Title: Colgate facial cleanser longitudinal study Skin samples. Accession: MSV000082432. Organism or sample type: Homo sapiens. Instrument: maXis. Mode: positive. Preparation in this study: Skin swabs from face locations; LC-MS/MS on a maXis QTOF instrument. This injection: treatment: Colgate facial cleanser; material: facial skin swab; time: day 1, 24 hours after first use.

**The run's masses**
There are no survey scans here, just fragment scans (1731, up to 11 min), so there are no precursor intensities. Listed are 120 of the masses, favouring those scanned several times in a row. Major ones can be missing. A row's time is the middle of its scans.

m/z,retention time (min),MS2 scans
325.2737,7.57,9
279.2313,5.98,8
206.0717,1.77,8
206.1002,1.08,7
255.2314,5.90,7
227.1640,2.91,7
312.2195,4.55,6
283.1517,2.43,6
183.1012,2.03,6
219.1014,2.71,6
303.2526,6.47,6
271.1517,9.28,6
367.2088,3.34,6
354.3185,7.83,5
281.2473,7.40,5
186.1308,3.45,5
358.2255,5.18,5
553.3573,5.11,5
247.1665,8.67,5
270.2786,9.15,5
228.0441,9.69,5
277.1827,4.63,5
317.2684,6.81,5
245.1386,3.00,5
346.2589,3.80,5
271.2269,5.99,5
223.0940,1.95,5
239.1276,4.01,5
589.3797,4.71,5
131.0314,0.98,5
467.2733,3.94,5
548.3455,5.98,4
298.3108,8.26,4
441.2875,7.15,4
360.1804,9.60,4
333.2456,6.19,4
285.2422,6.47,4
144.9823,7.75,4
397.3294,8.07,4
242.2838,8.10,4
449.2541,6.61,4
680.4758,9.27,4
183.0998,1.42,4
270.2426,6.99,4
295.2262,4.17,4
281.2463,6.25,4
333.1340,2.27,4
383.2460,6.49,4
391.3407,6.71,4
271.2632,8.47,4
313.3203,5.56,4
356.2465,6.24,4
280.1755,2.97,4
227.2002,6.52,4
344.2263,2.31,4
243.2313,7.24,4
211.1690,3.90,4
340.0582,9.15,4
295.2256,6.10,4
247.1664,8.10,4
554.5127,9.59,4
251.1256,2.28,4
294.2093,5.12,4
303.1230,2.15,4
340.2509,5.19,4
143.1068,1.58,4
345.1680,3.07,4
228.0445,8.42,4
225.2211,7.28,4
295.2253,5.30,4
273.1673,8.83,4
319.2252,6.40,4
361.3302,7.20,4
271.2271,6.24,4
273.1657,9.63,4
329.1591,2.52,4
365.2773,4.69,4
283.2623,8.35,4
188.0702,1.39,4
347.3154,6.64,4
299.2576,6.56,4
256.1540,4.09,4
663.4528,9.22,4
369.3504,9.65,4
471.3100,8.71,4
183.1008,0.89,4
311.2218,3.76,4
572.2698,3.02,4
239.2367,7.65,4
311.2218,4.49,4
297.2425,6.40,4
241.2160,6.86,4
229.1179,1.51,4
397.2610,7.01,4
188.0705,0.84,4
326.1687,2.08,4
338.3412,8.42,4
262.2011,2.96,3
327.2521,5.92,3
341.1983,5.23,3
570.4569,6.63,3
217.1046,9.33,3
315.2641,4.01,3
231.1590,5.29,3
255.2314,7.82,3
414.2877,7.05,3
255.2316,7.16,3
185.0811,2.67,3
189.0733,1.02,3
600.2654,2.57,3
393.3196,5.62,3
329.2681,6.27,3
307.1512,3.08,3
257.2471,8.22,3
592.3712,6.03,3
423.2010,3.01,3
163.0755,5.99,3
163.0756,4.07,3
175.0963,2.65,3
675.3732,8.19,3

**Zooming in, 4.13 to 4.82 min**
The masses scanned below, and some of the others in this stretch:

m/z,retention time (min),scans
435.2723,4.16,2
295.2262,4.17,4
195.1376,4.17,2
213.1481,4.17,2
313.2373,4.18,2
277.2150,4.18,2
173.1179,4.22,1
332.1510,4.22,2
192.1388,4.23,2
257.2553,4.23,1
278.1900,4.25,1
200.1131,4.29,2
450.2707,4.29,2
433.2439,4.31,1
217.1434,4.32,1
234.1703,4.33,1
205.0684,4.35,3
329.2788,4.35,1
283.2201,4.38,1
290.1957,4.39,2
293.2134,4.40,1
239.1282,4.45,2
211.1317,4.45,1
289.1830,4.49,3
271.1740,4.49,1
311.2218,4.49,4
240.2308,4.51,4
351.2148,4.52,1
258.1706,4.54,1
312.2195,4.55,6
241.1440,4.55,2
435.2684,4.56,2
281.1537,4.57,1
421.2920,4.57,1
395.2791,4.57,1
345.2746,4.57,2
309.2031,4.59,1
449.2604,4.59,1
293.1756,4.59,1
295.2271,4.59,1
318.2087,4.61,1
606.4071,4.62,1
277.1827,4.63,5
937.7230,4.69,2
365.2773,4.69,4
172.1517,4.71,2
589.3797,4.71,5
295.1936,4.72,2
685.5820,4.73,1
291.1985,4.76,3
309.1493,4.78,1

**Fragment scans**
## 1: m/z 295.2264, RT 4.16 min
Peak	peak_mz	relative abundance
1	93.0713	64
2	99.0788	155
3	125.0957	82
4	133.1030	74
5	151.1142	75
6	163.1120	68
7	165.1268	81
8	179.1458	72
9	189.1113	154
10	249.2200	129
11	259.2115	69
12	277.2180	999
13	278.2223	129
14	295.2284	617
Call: Likely formula C18H30O3 ([M+H]+, ion C18H31O3+).
Peak assignments:
- 125.0957 C8H13O+
- 163.1120 C11H15O+
- 165.1268 C11H17O+
- 249.2200 C17H29O+ (loss of CH2O2)
- 277.2180 C18H29O2+ (loss of H2O)
- 295.2284 C18H31O3+ precursor

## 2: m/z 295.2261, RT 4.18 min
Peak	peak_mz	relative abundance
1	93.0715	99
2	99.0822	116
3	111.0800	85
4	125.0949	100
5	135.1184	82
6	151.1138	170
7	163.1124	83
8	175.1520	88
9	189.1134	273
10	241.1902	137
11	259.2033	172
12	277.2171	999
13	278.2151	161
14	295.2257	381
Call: The ion is C18H31O3+.
Peak assignments:
- 111.0800 C7H11O+
- 125.0949 C8H13O+
- 163.1124 C11H15O+
- 259.2033 C18H27O+ (loss of 2 H2O)
- 277.2171 C18H29O2+ (loss of H2O)
- 295.2257 C18H31O3+ precursor
Possible structures for C18H30O3 [M+H]+ (probability):
- 8-(5-hexylfuran-2-yl)octanoic acid, CCCCCCc1ccc(CCCCCCCC(=O)O)o1, p=10%
- 5-pentyl-2-furannonanoic acid, CCCCCc1ccc(CCCCCCCCC(=O)O)o1, p=4%
- other, p=86%

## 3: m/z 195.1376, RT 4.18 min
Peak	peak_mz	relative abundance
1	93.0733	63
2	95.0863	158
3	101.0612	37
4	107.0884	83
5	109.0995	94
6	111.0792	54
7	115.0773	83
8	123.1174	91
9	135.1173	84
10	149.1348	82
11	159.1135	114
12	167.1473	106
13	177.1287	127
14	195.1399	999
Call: Losses from the precursor: C2H4O2 to 135.1173. By mass alone: 135.1173 C10H15+, 123.1174 C9H15+, 95.0863 C7H11+.

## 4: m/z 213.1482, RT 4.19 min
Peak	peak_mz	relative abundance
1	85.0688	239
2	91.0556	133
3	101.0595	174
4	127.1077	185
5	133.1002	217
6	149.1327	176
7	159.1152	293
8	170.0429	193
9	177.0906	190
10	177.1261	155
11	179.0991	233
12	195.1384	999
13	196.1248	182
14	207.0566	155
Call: Likely formula C12H20O3 ([M+H]+, ion C12H21O3+).
Peak assignments:
- 101.0595 C5H9O2+
- 133.1002 C10H13+
- 149.1327 C11H17+ (loss of CH2O2 + H2O)
- 159.1152 C12H15+ (loss of 3 H2O)
- 177.1261 C12H17O+ (loss of 2 H2O)
- 195.1384 C12H19O2+ (loss of H2O)
Possible structures for C12H20O3 [M+H]+ (probability):
- 7-hydroxy-2,8-dimethyl-11-oxabicyclo[6.2.1]undecan-3-one, CC1C(=O)CCCC(O)C2(C)CCC1O2, p=12%
- other, p=88%

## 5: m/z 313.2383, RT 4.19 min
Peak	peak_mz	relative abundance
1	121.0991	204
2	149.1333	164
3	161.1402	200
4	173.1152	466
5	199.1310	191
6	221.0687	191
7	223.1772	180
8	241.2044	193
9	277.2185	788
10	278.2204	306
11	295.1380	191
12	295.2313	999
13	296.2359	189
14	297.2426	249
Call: Best ion formula, uncertain: C18H33O4+. Some main peaks are unassigned, so the spectrum may be mixed.

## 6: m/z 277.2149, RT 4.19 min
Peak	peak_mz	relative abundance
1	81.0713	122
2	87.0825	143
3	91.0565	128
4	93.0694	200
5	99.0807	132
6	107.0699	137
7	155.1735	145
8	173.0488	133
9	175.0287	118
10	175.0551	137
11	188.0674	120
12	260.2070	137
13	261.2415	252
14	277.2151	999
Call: Best ion formula, uncertain: C18H29O2+. A better scan would help confirm this. Some main peaks are unassigned, so the spectrum may be mixed.

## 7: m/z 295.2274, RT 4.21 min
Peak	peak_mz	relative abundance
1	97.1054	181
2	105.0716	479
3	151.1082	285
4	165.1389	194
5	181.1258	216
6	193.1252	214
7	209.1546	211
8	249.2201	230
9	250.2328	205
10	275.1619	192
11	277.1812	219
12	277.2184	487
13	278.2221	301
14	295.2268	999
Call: Best ion formula, uncertain: C18H31O3+. Some main peaks are unassigned, so the spectrum may be mixed.

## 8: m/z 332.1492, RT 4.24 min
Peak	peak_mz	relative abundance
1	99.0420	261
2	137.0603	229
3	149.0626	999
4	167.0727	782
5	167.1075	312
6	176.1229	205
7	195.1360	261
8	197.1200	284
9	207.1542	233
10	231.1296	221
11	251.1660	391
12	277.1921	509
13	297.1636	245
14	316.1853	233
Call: Best ion formula, uncertain: C18H22NO5+. Some main peaks are unassigned, so the spectrum may be mixed.

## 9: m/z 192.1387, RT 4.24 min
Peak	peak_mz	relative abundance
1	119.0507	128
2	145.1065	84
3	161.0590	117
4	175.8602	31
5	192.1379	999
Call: Best ion formula, uncertain: C12H18NO+.

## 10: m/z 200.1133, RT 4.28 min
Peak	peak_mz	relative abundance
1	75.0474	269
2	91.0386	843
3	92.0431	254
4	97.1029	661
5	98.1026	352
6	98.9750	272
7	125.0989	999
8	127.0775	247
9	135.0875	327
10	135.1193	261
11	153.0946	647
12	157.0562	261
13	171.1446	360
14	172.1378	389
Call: The ion is C6H18NO6+. A better scan would help confirm this. Some main peaks are unassigned, so the spectrum may be mixed.

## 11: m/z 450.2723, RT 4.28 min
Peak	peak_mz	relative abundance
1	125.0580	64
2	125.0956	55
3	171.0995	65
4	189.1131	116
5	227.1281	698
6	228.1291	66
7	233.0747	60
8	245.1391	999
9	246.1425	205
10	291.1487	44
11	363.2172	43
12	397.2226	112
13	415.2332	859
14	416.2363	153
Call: Best ion formula, uncertain: C21H40NO9+.
Peak assignments:
- 125.0956 C8H13O+
- 189.1131 C9H17O4+
- 227.1281 C12H19O4+
- 245.1391 C12H21O5+
- 397.2226 C21H33O7+ (loss of 2 H2O + NH3)
- 415.2332 C21H35O8+ (loss of H2O + NH3)

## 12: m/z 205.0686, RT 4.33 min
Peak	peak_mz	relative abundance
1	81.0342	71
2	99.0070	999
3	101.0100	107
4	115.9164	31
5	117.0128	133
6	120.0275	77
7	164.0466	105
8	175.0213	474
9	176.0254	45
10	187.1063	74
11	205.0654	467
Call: Likely formula C6H14O6 ([M+Na]+, ion C6H14NaO6+). Another ion of the same compound would help confirm this.
Peak assignments:
- 81.0342 C5H5O+
- 99.0070 C4H3O3+
- 175.0213 C4H8NaO6+ (loss of C2H6)

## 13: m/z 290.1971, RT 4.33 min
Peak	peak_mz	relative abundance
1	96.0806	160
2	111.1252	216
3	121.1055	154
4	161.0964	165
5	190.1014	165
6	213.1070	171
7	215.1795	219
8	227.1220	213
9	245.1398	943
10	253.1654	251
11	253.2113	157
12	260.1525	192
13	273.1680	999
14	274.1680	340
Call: Losses from the precursor: C2H7N to 245.1398. By mass alone: 96.0806 C6H10N+.

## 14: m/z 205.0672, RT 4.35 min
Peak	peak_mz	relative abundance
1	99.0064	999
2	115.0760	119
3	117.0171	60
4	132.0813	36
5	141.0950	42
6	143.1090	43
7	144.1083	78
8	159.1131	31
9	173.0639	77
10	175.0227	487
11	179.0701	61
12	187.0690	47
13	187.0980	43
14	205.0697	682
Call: Best ion formula, uncertain: C6H14NaO6+. Another ion of the same compound would help confirm this.
Peak assignments:
- 117.0171 C4H5O4+
- 205.0697 C6H14NaO6+ precursor

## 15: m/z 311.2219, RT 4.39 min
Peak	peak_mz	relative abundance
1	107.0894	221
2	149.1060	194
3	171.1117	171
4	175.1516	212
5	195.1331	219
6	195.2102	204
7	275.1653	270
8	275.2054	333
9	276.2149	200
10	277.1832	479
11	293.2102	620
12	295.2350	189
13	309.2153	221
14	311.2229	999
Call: Best ion formula, uncertain: C18H31O4+. Some main peaks are unassigned, so the spectrum may be mixed.

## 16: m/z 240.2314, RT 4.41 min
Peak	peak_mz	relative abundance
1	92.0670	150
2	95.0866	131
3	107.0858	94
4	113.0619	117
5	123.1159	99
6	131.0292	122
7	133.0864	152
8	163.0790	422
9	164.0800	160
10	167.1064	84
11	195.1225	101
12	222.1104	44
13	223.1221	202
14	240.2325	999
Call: Best ion formula, uncertain: C15H30NO+. Possibly formed in the source. Some main peaks are unassigned, so the spectrum may be mixed.

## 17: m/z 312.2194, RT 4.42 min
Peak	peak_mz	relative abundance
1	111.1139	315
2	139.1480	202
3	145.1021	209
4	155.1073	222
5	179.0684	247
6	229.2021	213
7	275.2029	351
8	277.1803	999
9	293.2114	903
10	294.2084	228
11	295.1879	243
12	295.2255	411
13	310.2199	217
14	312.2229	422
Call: Losses from the precursor: H2O to 294.2084. By mass alone: 155.1073 C9H15O2+, 139.1480 C10H19+.

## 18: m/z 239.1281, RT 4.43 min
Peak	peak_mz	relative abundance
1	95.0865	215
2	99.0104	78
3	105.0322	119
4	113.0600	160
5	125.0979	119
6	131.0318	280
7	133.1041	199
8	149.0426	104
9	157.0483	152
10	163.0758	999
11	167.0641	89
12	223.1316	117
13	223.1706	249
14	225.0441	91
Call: Likely formula C13H18O4 ([M+H]+, ion C13H19O4+). A better scan would help confirm this.
Peak assignments:
- 95.0865 C7H11+
- 105.0322 C7H5O+
- 113.0600 C6H9O2+
- 157.0483 C7H9O4+ (loss of C6H10)
- 163.0758 C10H11O2+ (loss of C3H8O2)
Possible structures for C13H18O4 [M+H]+ (probability):
- 1-(2-hydroxypropoxy)propan-2-yl benzoate, CC(O)COCC(C)OC(=O)c1ccccc1, p=16%
- 1-(1-hydroxypropan-2-yloxy)propan-2-yl benzoate, CC(CO)OCC(C)OC(=O)c1ccccc1, p=7%
- 2-(2-hydroxypropoxy)propyl benzoate, CC(O)COC(C)COC(=O)c1ccccc1, p=7%
- 3-(3-hydroxypropoxy)propyl benzoate, O=C(OCCCOCCCO)c1ccccc1, p=5%
- 2-(1-hydroxypropan-2-yloxy)propyl benzoate, CC(CO)OC(C)COC(=O)c1ccccc1, p=4%
- other, p=61%

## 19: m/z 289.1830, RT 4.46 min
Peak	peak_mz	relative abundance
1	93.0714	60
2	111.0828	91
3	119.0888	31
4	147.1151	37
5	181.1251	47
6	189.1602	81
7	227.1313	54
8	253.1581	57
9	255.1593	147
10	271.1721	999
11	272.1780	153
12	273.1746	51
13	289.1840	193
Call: Likely formula C15H28O3S ([M+H]+, ion C15H29O3S+). A better scan would help confirm this.
Peak assignments:
- 271.1721 C15H27O2S+ (loss of H2O)
- 289.1840 C15H29O3S+ precursor

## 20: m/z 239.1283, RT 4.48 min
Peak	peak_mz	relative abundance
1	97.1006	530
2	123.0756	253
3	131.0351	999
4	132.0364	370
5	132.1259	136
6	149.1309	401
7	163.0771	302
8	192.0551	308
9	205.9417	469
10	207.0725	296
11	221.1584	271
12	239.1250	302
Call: Best ion formula, uncertain: C13H19O4+. A better scan would help confirm this. Some main peaks are unassigned, so the spectrum may be mixed.

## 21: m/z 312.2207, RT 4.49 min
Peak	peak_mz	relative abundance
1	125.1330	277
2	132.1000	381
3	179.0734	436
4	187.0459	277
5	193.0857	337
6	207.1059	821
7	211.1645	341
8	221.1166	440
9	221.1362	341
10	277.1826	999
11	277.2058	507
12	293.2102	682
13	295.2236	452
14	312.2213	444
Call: Losses from the precursor: H2O + NH3 to 277.1826. By mass alone: 125.1330 C9H17+.

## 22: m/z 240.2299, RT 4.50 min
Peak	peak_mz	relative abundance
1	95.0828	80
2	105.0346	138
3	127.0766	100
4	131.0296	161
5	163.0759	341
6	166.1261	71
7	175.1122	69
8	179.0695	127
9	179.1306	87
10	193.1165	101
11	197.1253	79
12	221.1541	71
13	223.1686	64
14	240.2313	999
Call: Best ion formula, uncertain: C15H30NO+. A better scan would help confirm this.

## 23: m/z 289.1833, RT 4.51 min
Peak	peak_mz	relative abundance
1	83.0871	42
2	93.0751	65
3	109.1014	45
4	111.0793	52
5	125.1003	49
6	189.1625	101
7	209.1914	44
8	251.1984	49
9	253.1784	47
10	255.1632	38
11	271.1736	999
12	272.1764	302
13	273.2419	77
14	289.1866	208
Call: Best ion formula, uncertain: C15H29O3S+. A better scan would help confirm this.
Peak assignments:
- 109.1014 C8H13+
- 111.0793 C7H11O+
- 189.1625 C14H21+
- 209.1914 C14H25O+ (loss of CH4O2S)
- 253.1784 C15H25O3+
- 271.1736 C15H27O2S+ (loss of H2O)
Possible structures for C15H28O3S [M+H]+ (probability):
- CCCCCCCC1(O)CC2CCCC(C1)S2(=O)=O, p=13%
- CCCCCCCCC1(O)CC2CCC(C1)S2(=O)=O, p=10%
- CC(C)CSCC(O)C1CCOC2(CCOCC2)C1, p=3%
- other, p=74%

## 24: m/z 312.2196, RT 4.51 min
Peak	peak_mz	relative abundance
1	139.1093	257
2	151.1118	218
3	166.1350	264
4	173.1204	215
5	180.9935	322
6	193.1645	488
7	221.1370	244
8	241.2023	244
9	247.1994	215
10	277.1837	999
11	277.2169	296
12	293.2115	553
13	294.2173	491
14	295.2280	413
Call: Losses from the precursor: H2O + NH3 to 277.1837.

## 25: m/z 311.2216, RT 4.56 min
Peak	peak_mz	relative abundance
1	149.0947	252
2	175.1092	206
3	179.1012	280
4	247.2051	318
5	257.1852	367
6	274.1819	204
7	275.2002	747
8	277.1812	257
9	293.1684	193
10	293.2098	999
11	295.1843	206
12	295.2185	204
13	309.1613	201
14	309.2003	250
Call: Likely formula C18H30O4 ([M+H]+, ion C18H31O4+). Some main peaks are unassigned, so the spectrum may be mixed.

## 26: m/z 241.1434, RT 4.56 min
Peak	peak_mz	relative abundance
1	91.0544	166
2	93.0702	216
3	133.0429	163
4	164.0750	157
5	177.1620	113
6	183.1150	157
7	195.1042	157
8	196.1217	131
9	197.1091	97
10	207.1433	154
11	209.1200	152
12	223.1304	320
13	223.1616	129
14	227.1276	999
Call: Best ion formula, uncertain: C13H21O4+. A better scan would help confirm this.

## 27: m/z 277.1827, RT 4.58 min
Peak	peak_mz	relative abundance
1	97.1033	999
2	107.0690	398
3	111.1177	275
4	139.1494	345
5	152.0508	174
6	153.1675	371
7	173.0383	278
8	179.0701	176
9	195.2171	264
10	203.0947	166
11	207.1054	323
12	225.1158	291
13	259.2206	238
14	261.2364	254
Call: Best ion formula, uncertain: C14H29O3S+. Some main peaks are unassigned, so the spectrum may be mixed.

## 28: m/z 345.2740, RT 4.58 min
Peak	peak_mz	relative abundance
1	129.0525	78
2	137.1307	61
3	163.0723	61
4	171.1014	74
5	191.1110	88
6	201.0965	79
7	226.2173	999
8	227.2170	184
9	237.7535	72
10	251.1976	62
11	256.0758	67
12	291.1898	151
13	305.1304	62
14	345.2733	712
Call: Best ion formula, uncertain: C18H37N2O4+.
Peak assignments:
- 163.0723 C5H11N2O4+
- 171.1014 C9H15O3+
- 226.2173 C14H28NO+
- 251.1976 C11H27N2O4+ (loss of C7H10)
- 345.2733 C18H37N2O4+ precursor
Possible structures for C18H36N2O4 [M+H]+ (probability):
- CCCCCCCCCCCC(=O)NCCN(CCO)CC(=O)O, p=26%
- N-[2-[2-(2-amino-2-oxoethoxy)ethoxy]ethyl]dodecanamide, CCCCCCCCCCCC(=O)NCCOCCOCC(N)=O, p=3%
- other, p=71%

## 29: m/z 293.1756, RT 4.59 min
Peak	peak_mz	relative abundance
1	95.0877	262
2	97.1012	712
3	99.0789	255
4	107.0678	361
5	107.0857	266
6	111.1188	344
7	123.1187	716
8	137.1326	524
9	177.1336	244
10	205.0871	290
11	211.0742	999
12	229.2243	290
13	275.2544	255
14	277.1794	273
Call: Best ion formula, uncertain: C17H25O4+. A better scan would help confirm this. Some main peaks are unassigned, so the spectrum may be mixed.

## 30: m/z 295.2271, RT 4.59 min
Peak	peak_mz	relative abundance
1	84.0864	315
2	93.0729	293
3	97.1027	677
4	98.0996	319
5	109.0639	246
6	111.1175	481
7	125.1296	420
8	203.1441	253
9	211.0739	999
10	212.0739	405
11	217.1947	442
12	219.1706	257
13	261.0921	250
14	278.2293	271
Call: Best ion formula, uncertain: C18H31O3+. Some main peaks are unassigned, so the spectrum may be mixed.

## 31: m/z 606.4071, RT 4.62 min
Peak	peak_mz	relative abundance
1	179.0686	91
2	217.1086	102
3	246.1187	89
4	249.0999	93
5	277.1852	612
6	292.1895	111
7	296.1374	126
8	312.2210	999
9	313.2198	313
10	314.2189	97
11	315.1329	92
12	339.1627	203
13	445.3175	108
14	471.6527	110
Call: Best ion formula, uncertain: C28H64NO8S2+. Another ion of the same compound would help confirm this.

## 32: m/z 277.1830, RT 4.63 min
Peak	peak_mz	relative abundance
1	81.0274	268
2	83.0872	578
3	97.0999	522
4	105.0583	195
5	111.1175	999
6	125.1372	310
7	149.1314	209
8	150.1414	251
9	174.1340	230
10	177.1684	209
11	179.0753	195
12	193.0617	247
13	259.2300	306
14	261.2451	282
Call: Best ion formula, uncertain: C14H29O3S+. A better scan would help confirm this.

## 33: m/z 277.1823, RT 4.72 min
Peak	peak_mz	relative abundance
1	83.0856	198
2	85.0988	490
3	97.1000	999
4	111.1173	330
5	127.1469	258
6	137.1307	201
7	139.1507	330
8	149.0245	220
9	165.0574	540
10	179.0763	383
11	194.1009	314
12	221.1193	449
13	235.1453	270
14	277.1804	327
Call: Best ion formula, uncertain: C14H29O3S+. Some main peaks are unassigned, so the spectrum may be mixed.

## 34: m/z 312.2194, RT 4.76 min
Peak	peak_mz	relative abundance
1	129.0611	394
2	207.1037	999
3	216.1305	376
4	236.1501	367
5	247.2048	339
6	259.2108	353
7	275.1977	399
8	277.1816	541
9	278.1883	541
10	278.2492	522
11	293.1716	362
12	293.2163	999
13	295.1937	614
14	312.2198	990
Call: Best ion formula, uncertain: C14H34NO4S+. Another ion of the same compound would help confirm this. Some main peaks are unassigned, so the spectrum may be mixed.

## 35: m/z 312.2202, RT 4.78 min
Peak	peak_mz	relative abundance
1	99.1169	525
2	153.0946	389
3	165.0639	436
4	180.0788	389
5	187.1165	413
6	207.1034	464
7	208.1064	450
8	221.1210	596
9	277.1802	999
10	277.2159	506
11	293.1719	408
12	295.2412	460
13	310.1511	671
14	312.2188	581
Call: Best ion formula, uncertain: C14H34NO4S+. Another ion of the same compound would help confirm this. Some main peaks are unassigned, so the spectrum may be mixed.

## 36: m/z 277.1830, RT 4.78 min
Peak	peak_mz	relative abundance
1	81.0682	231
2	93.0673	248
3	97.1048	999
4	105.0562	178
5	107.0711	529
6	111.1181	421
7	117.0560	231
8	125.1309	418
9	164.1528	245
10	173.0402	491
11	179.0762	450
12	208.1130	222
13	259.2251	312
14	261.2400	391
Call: Best ion formula, uncertain: C14H29O3S+. A better scan would help confirm this. Some main peaks are unassigned, so the spectrum may be mixed.

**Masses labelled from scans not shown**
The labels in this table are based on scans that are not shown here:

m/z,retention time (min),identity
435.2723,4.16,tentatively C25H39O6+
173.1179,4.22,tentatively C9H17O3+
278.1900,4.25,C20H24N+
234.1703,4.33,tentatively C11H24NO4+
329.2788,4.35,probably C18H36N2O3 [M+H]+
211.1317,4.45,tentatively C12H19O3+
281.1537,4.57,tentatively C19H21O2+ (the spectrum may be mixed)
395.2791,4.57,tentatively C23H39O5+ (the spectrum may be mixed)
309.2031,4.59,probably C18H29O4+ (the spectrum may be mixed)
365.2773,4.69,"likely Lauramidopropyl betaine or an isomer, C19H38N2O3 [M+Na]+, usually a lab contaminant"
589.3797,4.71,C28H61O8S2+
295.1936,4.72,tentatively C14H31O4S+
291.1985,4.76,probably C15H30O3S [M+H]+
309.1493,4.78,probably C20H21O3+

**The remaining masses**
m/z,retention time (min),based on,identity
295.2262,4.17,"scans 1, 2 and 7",probably C18H30O3 [M+H]+
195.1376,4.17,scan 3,no label
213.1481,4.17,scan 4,probably C12H20O3 [M+H]+
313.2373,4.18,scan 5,tentatively C18H33O4+ (the spectrum may be mixed)
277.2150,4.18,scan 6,tentatively C18H29O2+ (the spectrum may be mixed)
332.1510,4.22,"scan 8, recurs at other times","tentatively C18H22NO5+ (the spectrum may be mixed) (perhaps background, or a peak's tail)"
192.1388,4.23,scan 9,tentatively C12H18NO+
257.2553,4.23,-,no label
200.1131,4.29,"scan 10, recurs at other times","probably C6H18NO6+ (the spectrum may be mixed) (perhaps background, or a peak's tail)"
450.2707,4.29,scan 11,tentatively C21H40NO9+
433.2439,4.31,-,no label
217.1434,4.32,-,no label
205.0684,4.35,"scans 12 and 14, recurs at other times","probably C6H14O6 [M+Na]+ (perhaps background, or a peak's tail)"
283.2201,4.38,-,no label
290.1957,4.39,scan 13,no label
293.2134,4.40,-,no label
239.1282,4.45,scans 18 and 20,probably C13H18O4 [M+H]+
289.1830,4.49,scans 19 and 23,probably C15H28O3S [M+H]+
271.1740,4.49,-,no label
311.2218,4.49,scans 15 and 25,probably C18H30O4 [M+H]+ (the spectrum may be mixed)
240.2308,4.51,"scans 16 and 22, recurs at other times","tentatively C15H30NO+ (the spectrum may be mixed) (perhaps background, or a peak's tail)"
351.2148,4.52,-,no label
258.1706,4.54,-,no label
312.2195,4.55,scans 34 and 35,tentatively C14H34NO4S+ (the spectrum may be mixed)
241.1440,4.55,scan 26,tentatively C13H21O4+
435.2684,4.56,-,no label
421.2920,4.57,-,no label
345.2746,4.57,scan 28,tentatively C18H37N2O4+
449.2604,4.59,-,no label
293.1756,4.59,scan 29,tentatively C17H25O4+ (the spectrum may be mixed)
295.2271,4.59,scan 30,tentatively C18H31O3+ (the spectrum may be mixed)
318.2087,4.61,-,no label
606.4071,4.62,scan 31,tentatively C28H64NO8S2+
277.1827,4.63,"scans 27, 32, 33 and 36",tentatively C14H29O3S+ (the spectrum may be mixed)
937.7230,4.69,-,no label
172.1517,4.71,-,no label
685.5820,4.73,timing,"probably [2M+H]+ of the molecule that gives 365.2773 (likely Lauramidopropyl betaine or an isomer), usually a lab contaminant"

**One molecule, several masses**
- At 4.69 min, 2 masses probably come from one molecule, likely Lauramidopropyl betaine or an isomer (C19H38N2O3), usually a lab contaminant: 365.2773 [M+Na]+ and 685.5820 [2M+H]+.